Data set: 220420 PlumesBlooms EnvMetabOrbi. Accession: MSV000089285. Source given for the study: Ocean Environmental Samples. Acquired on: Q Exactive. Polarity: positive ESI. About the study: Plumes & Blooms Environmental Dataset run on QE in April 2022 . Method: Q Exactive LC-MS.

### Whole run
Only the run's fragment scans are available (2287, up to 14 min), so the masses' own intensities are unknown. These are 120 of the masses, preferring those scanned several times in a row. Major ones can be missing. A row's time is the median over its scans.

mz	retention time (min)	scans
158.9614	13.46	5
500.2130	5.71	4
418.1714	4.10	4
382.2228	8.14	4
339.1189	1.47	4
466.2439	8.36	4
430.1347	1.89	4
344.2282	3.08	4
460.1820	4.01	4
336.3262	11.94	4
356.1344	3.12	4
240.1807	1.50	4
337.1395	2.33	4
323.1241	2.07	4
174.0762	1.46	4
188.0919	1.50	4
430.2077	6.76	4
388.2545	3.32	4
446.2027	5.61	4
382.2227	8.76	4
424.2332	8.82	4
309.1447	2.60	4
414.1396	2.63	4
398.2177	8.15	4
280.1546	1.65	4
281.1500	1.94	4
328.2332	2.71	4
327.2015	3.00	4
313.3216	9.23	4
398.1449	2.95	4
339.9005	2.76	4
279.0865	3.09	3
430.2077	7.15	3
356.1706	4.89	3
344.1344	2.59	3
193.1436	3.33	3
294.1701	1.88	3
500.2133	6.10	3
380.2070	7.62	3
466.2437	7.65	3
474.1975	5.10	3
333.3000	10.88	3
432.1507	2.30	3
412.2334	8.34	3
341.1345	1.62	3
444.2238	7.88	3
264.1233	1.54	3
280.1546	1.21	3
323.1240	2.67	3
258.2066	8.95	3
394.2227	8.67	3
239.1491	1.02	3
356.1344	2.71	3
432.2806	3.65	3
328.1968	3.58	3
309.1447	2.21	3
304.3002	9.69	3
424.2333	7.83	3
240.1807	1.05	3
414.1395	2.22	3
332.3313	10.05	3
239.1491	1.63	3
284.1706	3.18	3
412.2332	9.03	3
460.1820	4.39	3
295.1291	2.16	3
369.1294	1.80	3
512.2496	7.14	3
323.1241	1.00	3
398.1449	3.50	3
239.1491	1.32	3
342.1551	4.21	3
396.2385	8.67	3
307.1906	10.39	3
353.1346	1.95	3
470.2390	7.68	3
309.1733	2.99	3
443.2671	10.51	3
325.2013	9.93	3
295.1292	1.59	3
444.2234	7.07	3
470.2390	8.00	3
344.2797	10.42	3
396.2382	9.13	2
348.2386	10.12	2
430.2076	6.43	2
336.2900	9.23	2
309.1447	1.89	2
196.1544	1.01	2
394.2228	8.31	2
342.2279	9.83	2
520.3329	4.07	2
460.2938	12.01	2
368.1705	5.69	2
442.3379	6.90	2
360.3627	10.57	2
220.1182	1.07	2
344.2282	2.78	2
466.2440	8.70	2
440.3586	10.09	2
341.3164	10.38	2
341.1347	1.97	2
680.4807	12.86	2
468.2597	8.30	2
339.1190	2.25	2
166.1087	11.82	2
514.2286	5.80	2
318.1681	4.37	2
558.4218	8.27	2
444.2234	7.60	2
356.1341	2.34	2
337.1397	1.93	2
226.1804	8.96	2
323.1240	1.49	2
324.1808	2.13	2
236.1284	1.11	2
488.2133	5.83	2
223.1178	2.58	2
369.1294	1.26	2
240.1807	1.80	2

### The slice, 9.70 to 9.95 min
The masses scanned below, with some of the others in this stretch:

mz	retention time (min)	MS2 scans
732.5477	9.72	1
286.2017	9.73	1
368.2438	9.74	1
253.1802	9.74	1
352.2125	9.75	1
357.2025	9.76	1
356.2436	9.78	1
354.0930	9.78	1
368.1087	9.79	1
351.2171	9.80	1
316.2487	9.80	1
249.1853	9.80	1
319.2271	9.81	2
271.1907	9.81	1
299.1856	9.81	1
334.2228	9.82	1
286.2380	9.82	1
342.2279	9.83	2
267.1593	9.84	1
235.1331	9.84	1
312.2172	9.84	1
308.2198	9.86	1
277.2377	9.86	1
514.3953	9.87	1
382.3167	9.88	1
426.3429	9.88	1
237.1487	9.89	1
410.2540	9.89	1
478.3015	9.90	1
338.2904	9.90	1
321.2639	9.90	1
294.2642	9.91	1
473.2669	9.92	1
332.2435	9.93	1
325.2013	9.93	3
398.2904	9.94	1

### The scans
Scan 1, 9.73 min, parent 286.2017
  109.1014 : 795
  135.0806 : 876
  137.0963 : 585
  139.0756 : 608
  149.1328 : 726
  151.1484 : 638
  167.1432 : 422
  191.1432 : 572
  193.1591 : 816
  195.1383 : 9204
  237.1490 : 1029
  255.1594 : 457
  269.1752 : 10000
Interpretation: The ion is C15H28NO4+. (p = 1.00).
Peaks: 269.1752 = C15H25O4+ (loss of NH3); 255.1594 = C14H23O4+ (loss of CH5N); 237.1490 = C14H21O3+; 195.1383 = C12H19O2+ (loss of C3H9NO2); 193.1591 = C13H21O+ (loss of C2H7NO3); 191.1432 = C13H19O+; 167.1432 = C11H19O+; 151.1484 = C11H19+; 149.1328 = C11H17+; 139.0756 = C8H11O2+; 137.0963 = C9H13O+; 135.0806 = C9H11O+; 109.1014 = C8H13+

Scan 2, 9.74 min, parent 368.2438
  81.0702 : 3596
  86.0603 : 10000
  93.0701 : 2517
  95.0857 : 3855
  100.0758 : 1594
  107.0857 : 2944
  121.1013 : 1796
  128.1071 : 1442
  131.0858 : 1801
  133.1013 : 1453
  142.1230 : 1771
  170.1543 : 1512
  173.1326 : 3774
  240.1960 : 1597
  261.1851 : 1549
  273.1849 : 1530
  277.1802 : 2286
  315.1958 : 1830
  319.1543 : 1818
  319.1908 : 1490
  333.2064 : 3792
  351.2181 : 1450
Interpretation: The ion is C20H34NO5+. (p = 1.00).
Peaks: 333.2064 = C20H29O4+ (loss of H2O + NH3); 319.1908 = C19H27O4+; 315.1958 = C20H27O3+ (loss of 2 H2O + NH3); 277.1802 = C17H25O3+ (loss of C3H9NO2); 273.1849 = C18H25O2+; 261.1851 = C17H25O2+; 240.1960 = C14H26NO2+; 173.1326 = C13H17+; 170.1543 = C10H20NO+; 133.1013 = C10H13+; 131.0858 = C10H11+; 121.1013 = C9H13+; 107.0857 = C8H11+; 95.0857 = C7H11+; 93.0701 = C7H9+; 81.0702 = C6H9+

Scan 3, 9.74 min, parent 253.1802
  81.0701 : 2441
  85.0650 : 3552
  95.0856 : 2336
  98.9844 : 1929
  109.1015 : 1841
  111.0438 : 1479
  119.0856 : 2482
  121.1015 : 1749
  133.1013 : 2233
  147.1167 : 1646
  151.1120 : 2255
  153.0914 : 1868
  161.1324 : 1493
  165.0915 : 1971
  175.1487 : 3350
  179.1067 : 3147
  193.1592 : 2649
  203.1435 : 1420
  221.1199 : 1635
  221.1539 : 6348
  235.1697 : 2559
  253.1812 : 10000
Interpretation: The ion is C15H25O3+. (p = 1.00).
Peaks: 253.1812 = precursor; 235.1697 = C15H23O2+ (loss of H2O); 221.1539 = C14H21O2+ (loss of CH4O); 203.1435 = C14H19O+; 193.1592 = C13H21O+ (loss of C2H4O2); 179.1067 = C11H15O2+ (loss of C4H10O); 175.1487 = C13H19+ (loss of C2H6O3); 165.0915 = C10H13O2+ (loss of C5H12O); 161.1324 = C12H17+ (loss of C3H8O3); 153.0914 = C9H13O2+; 151.1120 = C10H15O+; 147.1167 = C11H15+; 133.1013 = C10H13+; 121.1015 = C9H13+; 119.0856 = C9H11+; 111.0438 = C6H7O2+; 109.1015 = C8H13+; 95.0856 = C7H11+; 85.0650 = C5H9O+; 81.0701 = C6H9+

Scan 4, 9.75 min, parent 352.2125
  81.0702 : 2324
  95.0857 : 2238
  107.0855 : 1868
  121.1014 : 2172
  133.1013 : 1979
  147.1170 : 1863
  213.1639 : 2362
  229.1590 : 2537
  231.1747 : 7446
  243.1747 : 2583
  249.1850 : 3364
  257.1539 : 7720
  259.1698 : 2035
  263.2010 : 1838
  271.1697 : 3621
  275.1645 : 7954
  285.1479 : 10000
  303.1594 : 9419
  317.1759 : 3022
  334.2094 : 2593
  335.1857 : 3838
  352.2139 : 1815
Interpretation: Likely formula C19H26O5 ([M+NH4]+, ion C19H30NO5+). (p = 0.98).
Peaks: 352.2139 = precursor; 335.1857 = C19H27O5+ (loss of NH3); 317.1759 = C19H25O4+ (loss of H2O + NH3); 303.1594 = C18H23O4+; 285.1479 = C18H21O3+; 275.1645 = C17H23O3+ (loss of C2H7NO2); 271.1697 = C18H23O2+; 263.2010 = C17H27O2+ (loss of C2H3NO3); 259.1698 = C17H23O2+ (loss of C2H7NO3); 257.1539 = C17H21O2+; 249.1850 = C16H25O2+; 243.1747 = C17H23O+; 231.1747 = C16H23O+; 229.1590 = C16H21O+; 213.1639 = C16H21+; 147.1170 = C11H15+; 133.1013 = C10H13+; 121.1014 = C9H13+; 107.0855 = C8H11+; 95.0857 = C7H11+; 81.0702 = C6H9+

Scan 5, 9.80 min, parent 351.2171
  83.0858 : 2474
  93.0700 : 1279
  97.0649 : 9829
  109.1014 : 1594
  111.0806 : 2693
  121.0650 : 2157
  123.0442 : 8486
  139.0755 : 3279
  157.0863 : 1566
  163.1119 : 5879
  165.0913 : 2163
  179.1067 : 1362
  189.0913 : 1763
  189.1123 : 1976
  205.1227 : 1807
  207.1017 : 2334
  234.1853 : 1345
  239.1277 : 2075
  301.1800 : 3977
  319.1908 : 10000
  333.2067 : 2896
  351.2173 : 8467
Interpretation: The ion is C20H31O5+. (p = 1.00).
Peaks: 351.2173 = precursor; 333.2067 = C20H29O4+ (loss of H2O); 319.1908 = C19H27O4+ (loss of CH4O); 301.1800 = C19H25O3+; 239.1277 = C13H19O4+; 207.1017 = C12H15O3+; 205.1227 = C13H17O2+; 189.1123 = C9H17O4+; 189.0913 = C12H13O2+; 179.1067 = C11H15O2+; 165.0913 = C10H13O2+; 163.1119 = C11H15O+; 157.0863 = C8H13O3+; 139.0755 = C8H11O2+; 123.0442 = C7H7O2+; 121.0650 = C8H9O+; 111.0806 = C7H11O+; 109.1014 = C8H13+; 97.0649 = C6H9O+; 93.0700 = C7H9+; 83.0858 = C6H11+

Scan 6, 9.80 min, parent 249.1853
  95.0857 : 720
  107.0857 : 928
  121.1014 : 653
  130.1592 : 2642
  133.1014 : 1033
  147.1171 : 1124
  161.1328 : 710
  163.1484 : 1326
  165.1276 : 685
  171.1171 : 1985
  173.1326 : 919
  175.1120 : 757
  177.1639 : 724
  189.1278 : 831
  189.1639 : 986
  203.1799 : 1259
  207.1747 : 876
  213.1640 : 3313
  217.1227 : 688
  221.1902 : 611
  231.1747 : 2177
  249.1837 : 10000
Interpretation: The ion is C16H25O2+. (p = 1.00).
Peaks: 249.1837 = precursor; 231.1747 = C16H23O+ (loss of H2O); 221.1902 = C15H25O+ (loss of CO); 213.1640 = C16H21+ (loss of 2 H2O); 207.1747 = C14H23O+ (loss of C2H2O); 203.1799 = C15H23+ (loss of CH2O2); 189.1639 = C14H21+ (loss of C2H4O2); 189.1278 = C13H17O+ (loss of C3H8O); 177.1639 = C13H21+ (loss of C3H4O2); 175.1120 = C12H15O+ (loss of C4H10O); 173.1326 = C13H17+ (loss of C3H8O2); 171.1171 = C13H15+; 165.1276 = C11H17O+ (loss of C5H8O); 163.1484 = C12H19+ (loss of C4H6O2); 161.1328 = C12H17+ (loss of C4H8O2); 147.1171 = C11H15+; 133.1014 = C10H13+; 121.1014 = C9H13+; 107.0857 = C8H11+; 95.0857 = C7H11+

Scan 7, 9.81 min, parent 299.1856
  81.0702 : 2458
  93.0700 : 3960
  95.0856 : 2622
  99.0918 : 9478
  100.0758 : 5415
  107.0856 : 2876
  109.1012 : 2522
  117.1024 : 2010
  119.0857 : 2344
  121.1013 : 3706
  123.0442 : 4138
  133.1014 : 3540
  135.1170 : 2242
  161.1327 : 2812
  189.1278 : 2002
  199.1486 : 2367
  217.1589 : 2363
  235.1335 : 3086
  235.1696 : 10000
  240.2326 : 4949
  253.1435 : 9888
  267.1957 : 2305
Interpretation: Ion formula probably C16H27O5+. (p = 0.54).
Peaks: 253.1435 = C14H21O4+ (loss of C2H6O); 235.1696 = C15H23O2+ (loss of CH2O2 + H2O); 235.1335 = C14H19O3+; 217.1589 = C15H21O+; 199.1486 = C15H19+; 189.1278 = C13H17O+; 161.1327 = C12H17+; 135.1170 = C10H15+; 133.1014 = C10H13+; 123.0442 = C7H7O2+; 121.1013 = C9H13+; 119.0857 = C9H11+; 109.1012 = C8H13+; 107.0856 = C8H11+; 95.0856 = C7H11+; 93.0700 = C7H9+; 81.0702 = C6H9+

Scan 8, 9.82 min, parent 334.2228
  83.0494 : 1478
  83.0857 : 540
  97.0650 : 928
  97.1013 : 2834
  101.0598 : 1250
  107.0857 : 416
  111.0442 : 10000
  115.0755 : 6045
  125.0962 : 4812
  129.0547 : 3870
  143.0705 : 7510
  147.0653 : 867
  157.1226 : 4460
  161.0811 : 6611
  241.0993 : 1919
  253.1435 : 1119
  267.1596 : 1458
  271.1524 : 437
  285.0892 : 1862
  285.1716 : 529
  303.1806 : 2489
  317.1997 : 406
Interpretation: Likely formula C16H28O6 ([M+NH4]+, ion C16H32NO6+). (p = 1.00).
Peaks: 303.1806 = C15H27O6+ (loss of CH5N); 267.1596 = C15H23O4+; 253.1435 = C14H21O4+; 161.0811 = C7H13O4+; 157.1226 = C9H17O2+; 147.0653 = C6H11O4+; 143.0705 = C7H11O3+; 129.0547 = C6H9O3+; 125.0962 = C8H13O+; 115.0755 = C6H11O2+; 111.0442 = C6H7O2+; 107.0857 = C8H11+; 101.0598 = C5H9O2+; 97.1013 = C7H13+; 97.0650 = C6H9O+; 83.0857 = C6H11+; 83.0494 = C5H7O+

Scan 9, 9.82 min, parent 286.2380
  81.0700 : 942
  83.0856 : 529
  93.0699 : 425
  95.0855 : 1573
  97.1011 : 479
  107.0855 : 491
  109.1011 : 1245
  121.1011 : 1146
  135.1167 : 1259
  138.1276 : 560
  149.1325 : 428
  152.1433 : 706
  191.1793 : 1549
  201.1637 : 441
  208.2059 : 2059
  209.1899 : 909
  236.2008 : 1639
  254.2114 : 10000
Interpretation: Likely formula C16H31NO3 ([M+H]+, ion C16H32NO3+). (p = 0.99).
Peaks: 254.2114 = C15H28NO2+ (loss of CH4O); 236.2008 = C15H26NO+; 209.1899 = C14H25O+ (loss of C2H7NO2); 208.2059 = C14H26N+ (loss of C2H6O3); 201.1637 = C15H21+; 191.1793 = C14H23+; 152.1433 = C10H18N+; 149.1325 = C11H17+; 138.1276 = C9H16N+; 135.1167 = C10H15+; 121.1011 = C9H13+; 109.1011 = C8H13+; 107.0855 = C8H11+; 97.1011 = C7H13+; 95.0855 = C7H11+; 93.0699 = C7H9+; 83.0856 = C6H11+; 81.0700 = C6H9+

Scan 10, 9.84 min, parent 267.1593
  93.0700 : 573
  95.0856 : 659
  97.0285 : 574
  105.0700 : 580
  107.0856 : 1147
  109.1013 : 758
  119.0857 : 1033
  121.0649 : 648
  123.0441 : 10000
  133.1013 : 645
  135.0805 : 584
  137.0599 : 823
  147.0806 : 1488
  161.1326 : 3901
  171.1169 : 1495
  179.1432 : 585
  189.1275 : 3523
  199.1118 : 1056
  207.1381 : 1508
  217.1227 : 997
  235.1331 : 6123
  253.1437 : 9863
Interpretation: The ion is C15H23O4+. (p = 1.00).
Peaks: 253.1437 = C14H21O4+ (loss of CH2); 235.1331 = C14H19O3+ (loss of CH4O); 217.1227 = C14H17O2+; 207.1381 = C13H19O2+ (loss of C2H4O2); 199.1118 = C14H15O+; 189.1275 = C13H17O+ (loss of C2H6O3); 179.1432 = C12H19O+ (loss of C3H4O3); 171.1169 = C13H15+; 161.1326 = C12H17+; 147.0806 = C10H11O+; 137.0599 = C8H9O2+; 135.0805 = C9H11O+; 133.1013 = C10H13+; 123.0441 = C7H7O2+; 121.0649 = C8H9O+; 119.0857 = C9H11+; 109.1013 = C8H13+; 107.0856 = C8H11+; 105.0700 = C8H9+; 97.0285 = C5H5O2+; 95.0856 = C7H11+; 93.0700 = C7H9+

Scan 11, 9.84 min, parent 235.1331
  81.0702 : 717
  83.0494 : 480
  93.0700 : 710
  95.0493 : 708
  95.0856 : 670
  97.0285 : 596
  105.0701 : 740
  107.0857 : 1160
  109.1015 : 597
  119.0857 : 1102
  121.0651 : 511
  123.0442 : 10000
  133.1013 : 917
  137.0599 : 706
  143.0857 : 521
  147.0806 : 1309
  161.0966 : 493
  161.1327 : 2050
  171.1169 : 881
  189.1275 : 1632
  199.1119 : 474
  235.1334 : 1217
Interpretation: The ion is C14H19O3+. (p = 1.00).
Peaks: 235.1334 = precursor; 199.1119 = C14H15O+ (loss of 2 H2O); 189.1275 = C13H17O+ (loss of CH2O2); 171.1169 = C13H15+ (loss of CH2O2 + H2O); 161.1327 = C12H17+ (loss of C2H2O3); 161.0966 = C11H13O+ (loss of C3H6O2); 147.0806 = C10H11O+ (loss of C4H8O2); 143.0857 = C11H11+ (loss of C3H8O3); 137.0599 = C8H9O2+ (loss of C6H10O); 133.1013 = C10H13+; 123.0442 = C7H7O2+; 121.0651 = C8H9O+; 119.0857 = C9H11+; 109.1015 = C8H13+; 107.0857 = C8H11+; 105.0701 = C8H9+; 97.0285 = C5H5O2+; 95.0856 = C7H11+; 95.0493 = C6H7O+; 93.0700 = C7H9+; 83.0494 = C5H7O+; 81.0702 = C6H9+

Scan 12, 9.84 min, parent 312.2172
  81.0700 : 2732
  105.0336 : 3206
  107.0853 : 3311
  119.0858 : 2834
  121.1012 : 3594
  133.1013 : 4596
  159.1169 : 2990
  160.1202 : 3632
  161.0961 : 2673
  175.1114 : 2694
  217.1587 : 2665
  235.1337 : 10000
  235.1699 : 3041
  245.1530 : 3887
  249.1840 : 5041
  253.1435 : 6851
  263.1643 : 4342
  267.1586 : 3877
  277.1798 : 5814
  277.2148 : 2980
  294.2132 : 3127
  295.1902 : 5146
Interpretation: Likely formula C17H26O4 ([M+NH4]+, ion C17H30NO4+). (p = 0.92).
Structure candidates for C17H26O4 [M+NH4]+, most likely first: C=C1CCC2C(C)(C(=O)OC)CCCC2(C)C1CC(=O)O (0.19); COC(=O)C1(C)CCCC2(C)C3CC(=O)OCC3CCC12 (0.04); not listed (0.77)
Peaks: 295.1902 = C17H27O4+ (loss of NH3); 277.1798 = C17H25O3+ (loss of H2O + NH3); 267.1586 = C15H23O4+ (loss of C2H7N); 263.1643 = C16H23O3+; 253.1435 = C14H21O4+ (loss of C3H9N); 245.1530 = C16H21O2+; 235.1699 = C15H23O2+ (loss of C2H7NO2); 235.1337 = C14H19O3+; 217.1587 = C15H21O+; 161.0961 = C11H13O+; 159.1169 = C12H15+; 133.1013 = C10H13+; 121.1012 = C9H13+; 119.0858 = C9H11+; 107.0853 = C8H11+; 105.0336 = C7H5O+; 81.0700 = C6H9+

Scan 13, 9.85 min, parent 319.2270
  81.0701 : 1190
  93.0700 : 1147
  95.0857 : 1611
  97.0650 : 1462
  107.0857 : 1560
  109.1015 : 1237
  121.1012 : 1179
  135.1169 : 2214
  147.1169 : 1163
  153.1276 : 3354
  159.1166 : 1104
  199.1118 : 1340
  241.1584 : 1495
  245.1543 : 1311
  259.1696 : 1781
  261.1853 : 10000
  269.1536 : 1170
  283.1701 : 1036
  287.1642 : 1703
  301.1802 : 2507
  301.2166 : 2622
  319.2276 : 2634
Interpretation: The ion is C20H31O3+. (p = 1.00).
Peaks: 319.2276 = precursor; 301.2166 = C20H29O2+ (loss of H2O); 261.1853 = C17H25O2+ (loss of C3H6O); 259.1696 = C17H23O2+ (loss of C3H8O); 245.1543 = C16H21O2+ (loss of C4H10O); 241.1584 = C17H21O+; 159.1166 = C12H15+; 153.1276 = C10H17O+; 147.1169 = C11H15+; 135.1169 = C10H15+; 121.1012 = C9H13+; 109.1015 = C8H13+; 107.0857 = C8H11+; 97.0650 = C6H9O+; 95.0857 = C7H11+; 93.0700 = C7H9+; 81.0701 = C6H9+

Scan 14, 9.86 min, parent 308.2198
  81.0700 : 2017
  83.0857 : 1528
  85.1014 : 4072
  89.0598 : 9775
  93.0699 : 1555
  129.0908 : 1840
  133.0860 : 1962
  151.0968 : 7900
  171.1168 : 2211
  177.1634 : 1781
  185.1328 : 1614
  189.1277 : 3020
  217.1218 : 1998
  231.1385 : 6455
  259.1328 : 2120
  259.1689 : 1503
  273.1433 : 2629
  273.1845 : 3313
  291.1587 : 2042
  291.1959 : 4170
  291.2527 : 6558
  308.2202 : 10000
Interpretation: Elutes with scan 9, and the two masses fit one molecule, C16H31NO3, as [M+H]+ there and [M+Na]+ here. The ion is then C16H31NNaO3+.
Peaks: 308.2202 = precursor; 189.1277 = C13H17O+; 185.1328 = C14H17+; 177.1634 = C13H21+; 171.1168 = C13H15+; 129.0908 = C7H13O2+; 93.0699 = C7H9+; 85.1014 = C6H13+; 83.0857 = C6H11+; 81.0700 = C6H9+

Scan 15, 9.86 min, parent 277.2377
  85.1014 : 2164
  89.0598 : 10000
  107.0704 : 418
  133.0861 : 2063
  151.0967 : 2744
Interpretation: The ion is C15H33O4+. (p = 1.00).
Peaks: 151.0967 = C6H15O4+; 107.0704 = C4H11O3+; 85.1014 = C6H13+

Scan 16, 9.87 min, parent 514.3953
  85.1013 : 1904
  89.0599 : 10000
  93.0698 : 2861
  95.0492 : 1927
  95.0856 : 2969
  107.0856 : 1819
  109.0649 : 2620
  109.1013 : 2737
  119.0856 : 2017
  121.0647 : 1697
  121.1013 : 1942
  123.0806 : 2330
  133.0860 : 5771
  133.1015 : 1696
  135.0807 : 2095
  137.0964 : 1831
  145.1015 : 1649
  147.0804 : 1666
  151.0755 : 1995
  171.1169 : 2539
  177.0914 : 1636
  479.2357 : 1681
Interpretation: Tentatively CCCCCCCCCOCCOCCOCCOCCOCCOCCOCCOCCO (C25H52O9, [M+NH4]+). (p = 0.59). Class: Organooxygen compounds. A better scan would help confirm this.
Structure candidates for C25H52O9 [M+NH4]+, most likely first: CCCCCCCCCOCCOCCOCCOCCOCCOCCOCCOCCO (0.59); not listed (0.41)
Peaks: 177.0914 = C11H13O2+; 171.1169 = C13H15+; 151.0755 = C9H11O2+; 147.0804 = C10H11O+; 145.1015 = C11H13+; 137.0964 = C9H13O+; 135.0807 = C9H11O+; 133.1015 = C10H13+; 133.0860 = C6H13O3+; 123.0806 = C8H11O+; 121.1013 = C9H13+; 121.0647 = C8H9O+; 119.0856 = C9H11+; 109.1013 = C8H13+; 109.0649 = C7H9O+; 107.0856 = C8H11+; 95.0856 = C7H11+; 95.0492 = C6H7O+; 93.0698 = C7H9+; 89.0599 = C4H9O2+; 85.1013 = C6H13+

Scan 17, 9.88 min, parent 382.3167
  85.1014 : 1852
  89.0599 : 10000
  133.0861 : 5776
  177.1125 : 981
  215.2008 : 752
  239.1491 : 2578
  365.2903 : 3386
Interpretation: Likely formula C19H40O6 ([M+NH4]+, ion C19H44NO6+). (p = 1.00).
Peaks: 365.2903 = C19H41O6+ (loss of NH3); 239.1491 = C10H23O6+; 177.1125 = C8H17O4+; 133.0861 = C6H13O3+; 89.0599 = C4H9O2+; 85.1014 = C6H13+

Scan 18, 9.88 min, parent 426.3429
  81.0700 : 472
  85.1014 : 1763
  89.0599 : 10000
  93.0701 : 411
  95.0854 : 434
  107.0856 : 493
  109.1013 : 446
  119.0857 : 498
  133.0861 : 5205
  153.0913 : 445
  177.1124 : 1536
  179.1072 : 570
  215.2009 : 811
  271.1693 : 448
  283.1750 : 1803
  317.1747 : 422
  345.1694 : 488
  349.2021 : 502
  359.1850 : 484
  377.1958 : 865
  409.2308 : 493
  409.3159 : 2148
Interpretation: Likely formula C21H44O7 ([M+NH4]+, ion C21H48NO7+). (p = 0.98).
Structure candidates for C21H44O7 [M+NH4]+, most likely first: CCCCCCCCCOCCOCCOCCOCCOCCOCCO (0.27); not listed (0.73)
Peaks: 409.3159 = C21H45O7+ (loss of NH3); 283.1750 = C12H27O7+; 215.2009 = C13H27O2+; 179.1072 = C11H15O2+; 177.1124 = C8H17O4+; 153.0913 = C9H13O2+; 133.0861 = C6H13O3+; 119.0857 = C9H11+; 109.1013 = C8H13+; 107.0856 = C8H11+; 95.0854 = C7H11+; 93.0701 = C7H9+; 89.0599 = C4H9O2+; 85.1014 = C6H13+; 81.0700 = C6H9+

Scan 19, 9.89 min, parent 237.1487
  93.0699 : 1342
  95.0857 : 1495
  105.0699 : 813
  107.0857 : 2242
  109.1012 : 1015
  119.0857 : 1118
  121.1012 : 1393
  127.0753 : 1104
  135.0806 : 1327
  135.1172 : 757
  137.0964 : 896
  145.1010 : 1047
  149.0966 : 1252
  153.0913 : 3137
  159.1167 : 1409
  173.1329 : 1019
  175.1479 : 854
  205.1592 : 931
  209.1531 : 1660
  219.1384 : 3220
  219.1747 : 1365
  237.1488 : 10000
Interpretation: The ion is C14H21O3+. (p = 1.00).
Peaks: 237.1488 = precursor; 219.1384 = C14H19O2+ (loss of H2O); 209.1531 = C13H21O2+ (loss of CO); 175.1479 = C13H19+ (loss of CH2O3); 173.1329 = C13H17+ (loss of CH2O2 + H2O); 159.1167 = C12H15+ (loss of C2H6O3); 153.0913 = C9H13O2+ (loss of C5H8O); 149.0966 = C10H13O+ (loss of C4H8O2); 145.1010 = C11H13+ (loss of C3H8O3); 137.0964 = C9H13O+; 135.1172 = C10H15+; 135.0806 = C9H11O+; 127.0753 = C7H11O2+; 121.1012 = C9H13+; 119.0857 = C9H11+; 109.1012 = C8H13+; 107.0857 = C8H11+; 105.0699 = C8H9+; 95.0857 = C7H11+; 93.0699 = C7H9+

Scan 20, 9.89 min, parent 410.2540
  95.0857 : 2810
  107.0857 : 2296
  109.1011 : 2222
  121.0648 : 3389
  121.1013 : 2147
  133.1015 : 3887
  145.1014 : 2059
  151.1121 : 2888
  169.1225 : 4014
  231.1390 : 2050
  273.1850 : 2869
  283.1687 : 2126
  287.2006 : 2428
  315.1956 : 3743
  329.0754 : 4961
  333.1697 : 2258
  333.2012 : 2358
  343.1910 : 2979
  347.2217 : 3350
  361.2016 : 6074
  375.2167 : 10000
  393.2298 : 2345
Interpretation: Likely formula C22H32O6 ([M+NH4]+, ion C22H36NO6+). (p = 0.97).
Peaks: 375.2167 = C22H31O5+ (loss of H2O + NH3); 361.2016 = C21H29O5+; 347.2217 = C21H31O4+ (loss of CH5NO2); 343.1910 = C21H27O4+; 333.1697 = C19H25O5+; 315.1956 = C20H27O3+; 287.2006 = C19H27O2+; 283.1687 = C19H23O2+; 273.1850 = C18H25O2+; 231.1390 = C15H19O2+; 169.1225 = C10H17O2+; 151.1121 = C10H15O+; 145.1014 = C11H13+; 133.1015 = C10H13+; 121.1013 = C9H13+; 121.0648 = C8H9O+; 109.1011 = C8H13+; 107.0857 = C8H11+; 95.0857 = C7H11+

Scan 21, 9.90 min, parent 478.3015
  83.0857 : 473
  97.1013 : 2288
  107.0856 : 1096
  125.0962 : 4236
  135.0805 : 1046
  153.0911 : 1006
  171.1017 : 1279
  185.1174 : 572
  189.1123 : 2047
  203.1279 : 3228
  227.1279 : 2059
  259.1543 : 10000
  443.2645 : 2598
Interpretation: Ion formula probably C23H44NO9+.
Peaks: 443.2645 = C23H39O8+ (loss of H2O + NH3); 259.1543 = C13H23O5+; 227.1279 = C12H19O4+; 203.1279 = C10H19O4+; 189.1123 = C9H17O4+; 185.1174 = C10H17O3+; 171.1017 = C9H15O3+; 153.0911 = C9H13O2+; 135.0805 = C9H11O+; 125.0962 = C8H13O+; 107.0856 = C8H11+; 97.1013 = C7H13+; 83.0857 = C6H11+

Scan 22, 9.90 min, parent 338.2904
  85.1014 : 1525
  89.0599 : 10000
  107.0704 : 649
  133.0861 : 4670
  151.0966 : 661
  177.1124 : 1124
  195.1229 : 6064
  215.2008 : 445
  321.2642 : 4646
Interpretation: Likely formula C17H36O5 ([M+NH4]+, ion C17H40NO5+). (p = 0.99).
Structure candidates for C17H36O5 [M+NH4]+, most likely first: 2-[2-[2-(2-nonoxyethoxy)ethoxy]ethoxy]ethanol, CCCCCCCCCOCCOCCOCCOCCO (0.34); 2-[2-[2-[2-(7-methyloctoxy)ethoxy]ethoxy]ethoxy]ethanol, CC(C)CCCCCCOCCOCCOCCOCCO (0.06); not listed (0.60)
Peaks: 321.2642 = C17H37O5+ (loss of NH3); 195.1229 = C8H19O5+; 151.0966 = C6H15O4+; 107.0704 = C4H11O3+; 85.1014 = C6H13+

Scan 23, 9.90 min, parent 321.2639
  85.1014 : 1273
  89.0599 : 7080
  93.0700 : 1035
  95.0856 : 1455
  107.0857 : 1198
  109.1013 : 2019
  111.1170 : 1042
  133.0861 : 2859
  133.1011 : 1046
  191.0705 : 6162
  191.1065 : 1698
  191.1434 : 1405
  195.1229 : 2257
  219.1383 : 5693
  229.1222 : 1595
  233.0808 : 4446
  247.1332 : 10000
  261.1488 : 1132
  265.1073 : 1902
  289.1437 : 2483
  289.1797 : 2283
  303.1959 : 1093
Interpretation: Appears at about the same time as scan 22, and together they fit one molecule, C17H36O5, as [M+NH4]+ there and [M+H]+ here. The ion is then C17H37O5+.

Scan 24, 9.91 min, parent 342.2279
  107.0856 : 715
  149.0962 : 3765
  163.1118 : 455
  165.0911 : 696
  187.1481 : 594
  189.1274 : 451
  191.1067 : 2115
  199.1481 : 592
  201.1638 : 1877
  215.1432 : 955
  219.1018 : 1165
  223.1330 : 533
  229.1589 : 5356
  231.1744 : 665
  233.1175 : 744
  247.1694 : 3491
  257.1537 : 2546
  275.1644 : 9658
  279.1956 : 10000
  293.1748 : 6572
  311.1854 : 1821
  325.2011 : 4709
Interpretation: Likely formula C18H28O5 ([M+NH4]+, ion C18H32NO5+). (p = 0.99).
Peaks: 325.2011 = C18H29O5+ (loss of NH3); 311.1854 = C17H27O5+ (loss of CH5N); 293.1748 = C17H25O4+; 279.1956 = C17H27O3+ (loss of CH5NO2); 275.1644 = C17H23O3+; 257.1537 = C17H21O2+; 247.1694 = C16H23O2+; 231.1744 = C16H23O+; 229.1589 = C16H21O+; 223.1330 = C13H19O3+; 215.1432 = C15H19O+; 201.1638 = C15H21+; 199.1481 = C15H19+; 187.1481 = C14H19+; 165.0911 = C10H13O2+; 163.1118 = C11H15O+; 149.0962 = C10H13O+; 107.0856 = C8H11+

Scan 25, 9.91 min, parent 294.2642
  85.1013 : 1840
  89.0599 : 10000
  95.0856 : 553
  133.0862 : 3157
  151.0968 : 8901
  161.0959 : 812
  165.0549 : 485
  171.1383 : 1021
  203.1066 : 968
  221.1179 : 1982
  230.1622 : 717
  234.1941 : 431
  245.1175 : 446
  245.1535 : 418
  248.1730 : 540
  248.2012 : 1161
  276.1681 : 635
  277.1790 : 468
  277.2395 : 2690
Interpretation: Likely formula C15H32O4 ([M+NH4]+, ion C15H36NO4+). A better scan would help confirm this. (p = 0.91).
Structure candidates for C15H32O4 [M+NH4]+, most likely first: 2-[2-(2-nonoxyethoxy)ethoxy]ethanol, CCCCCCCCCOCCOCCOCCO (0.20); 2-[2-(2-nonan-2-yloxyethoxy)ethoxy]ethanol, CCCCCCCC(C)OCCOCCOCCO (0.03); not listed (0.77)
Peaks: 151.0968 = C6H15O4+; 95.0856 = C7H11+; 85.1013 = C6H13+

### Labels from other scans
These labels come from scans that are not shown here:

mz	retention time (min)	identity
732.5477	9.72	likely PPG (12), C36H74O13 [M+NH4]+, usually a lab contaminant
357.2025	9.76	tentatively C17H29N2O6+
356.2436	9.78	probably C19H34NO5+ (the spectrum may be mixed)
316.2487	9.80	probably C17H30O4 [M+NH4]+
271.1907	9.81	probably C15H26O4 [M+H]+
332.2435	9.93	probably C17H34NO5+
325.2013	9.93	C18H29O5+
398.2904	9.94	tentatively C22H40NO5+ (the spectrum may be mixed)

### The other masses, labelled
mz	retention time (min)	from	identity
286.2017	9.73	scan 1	C15H28NO4+
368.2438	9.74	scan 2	C20H34NO5+
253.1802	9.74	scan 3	C15H25O3+
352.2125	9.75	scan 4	probably C19H26O5 [M+NH4]+
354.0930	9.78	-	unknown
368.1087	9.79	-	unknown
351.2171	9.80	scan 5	C20H31O5+
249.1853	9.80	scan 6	C16H25O2+
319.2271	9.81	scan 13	C20H31O3+
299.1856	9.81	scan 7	tentatively C16H27O5+
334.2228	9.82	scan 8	probably C16H28O6 [M+NH4]+
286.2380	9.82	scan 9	probably C16H31NO3 [M+H]+
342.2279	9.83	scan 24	probably C18H28O5 [M+NH4]+
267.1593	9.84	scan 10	C15H23O4+
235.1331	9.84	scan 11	C14H19O3+
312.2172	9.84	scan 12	probably C17H26O4 [M+NH4]+
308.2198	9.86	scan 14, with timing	probably [M+Na]+ of the molecule that gives 286.2380 (C16H31NO3)
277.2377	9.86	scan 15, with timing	probably [M+H]+ of the molecule that gives 294.2642 (C15H32O4)
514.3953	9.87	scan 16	tentatively CCCCCCCCCOCCOCCOCCOCCOCCOCCOCCOCCO, C25H52O9 [M+NH4]+, usually a lab contaminant
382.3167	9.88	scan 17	probably C19H40O6 [M+NH4]+
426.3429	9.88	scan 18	probably C21H44O7 [M+NH4]+
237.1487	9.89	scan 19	C14H21O3+
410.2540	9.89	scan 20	probably C22H32O6 [M+NH4]+
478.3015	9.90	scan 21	tentatively C23H44NO9+
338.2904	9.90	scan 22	probably C17H36O5 [M+NH4]+
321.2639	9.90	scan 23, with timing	probably [M+H]+ of the molecule that gives 338.2904 (C17H36O5)
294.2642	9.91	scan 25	probably C15H32O4 [M+NH4]+
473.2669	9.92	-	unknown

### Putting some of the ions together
- At 9.82 min, 2 masses probably come from one molecule, C16H31NO3: 286.2380 [M+H]+ and 308.2198 [M+Na]+.
- At 9.90 min, 2 masses probably come from one molecule, C17H36O5: 338.2904 [M+NH4]+ and 321.2639 [M+H]+.
- At 9.91 min, 2 masses probably come from one molecule, C15H32O4: 294.2642 [M+NH4]+ and 277.2377 [M+H]+.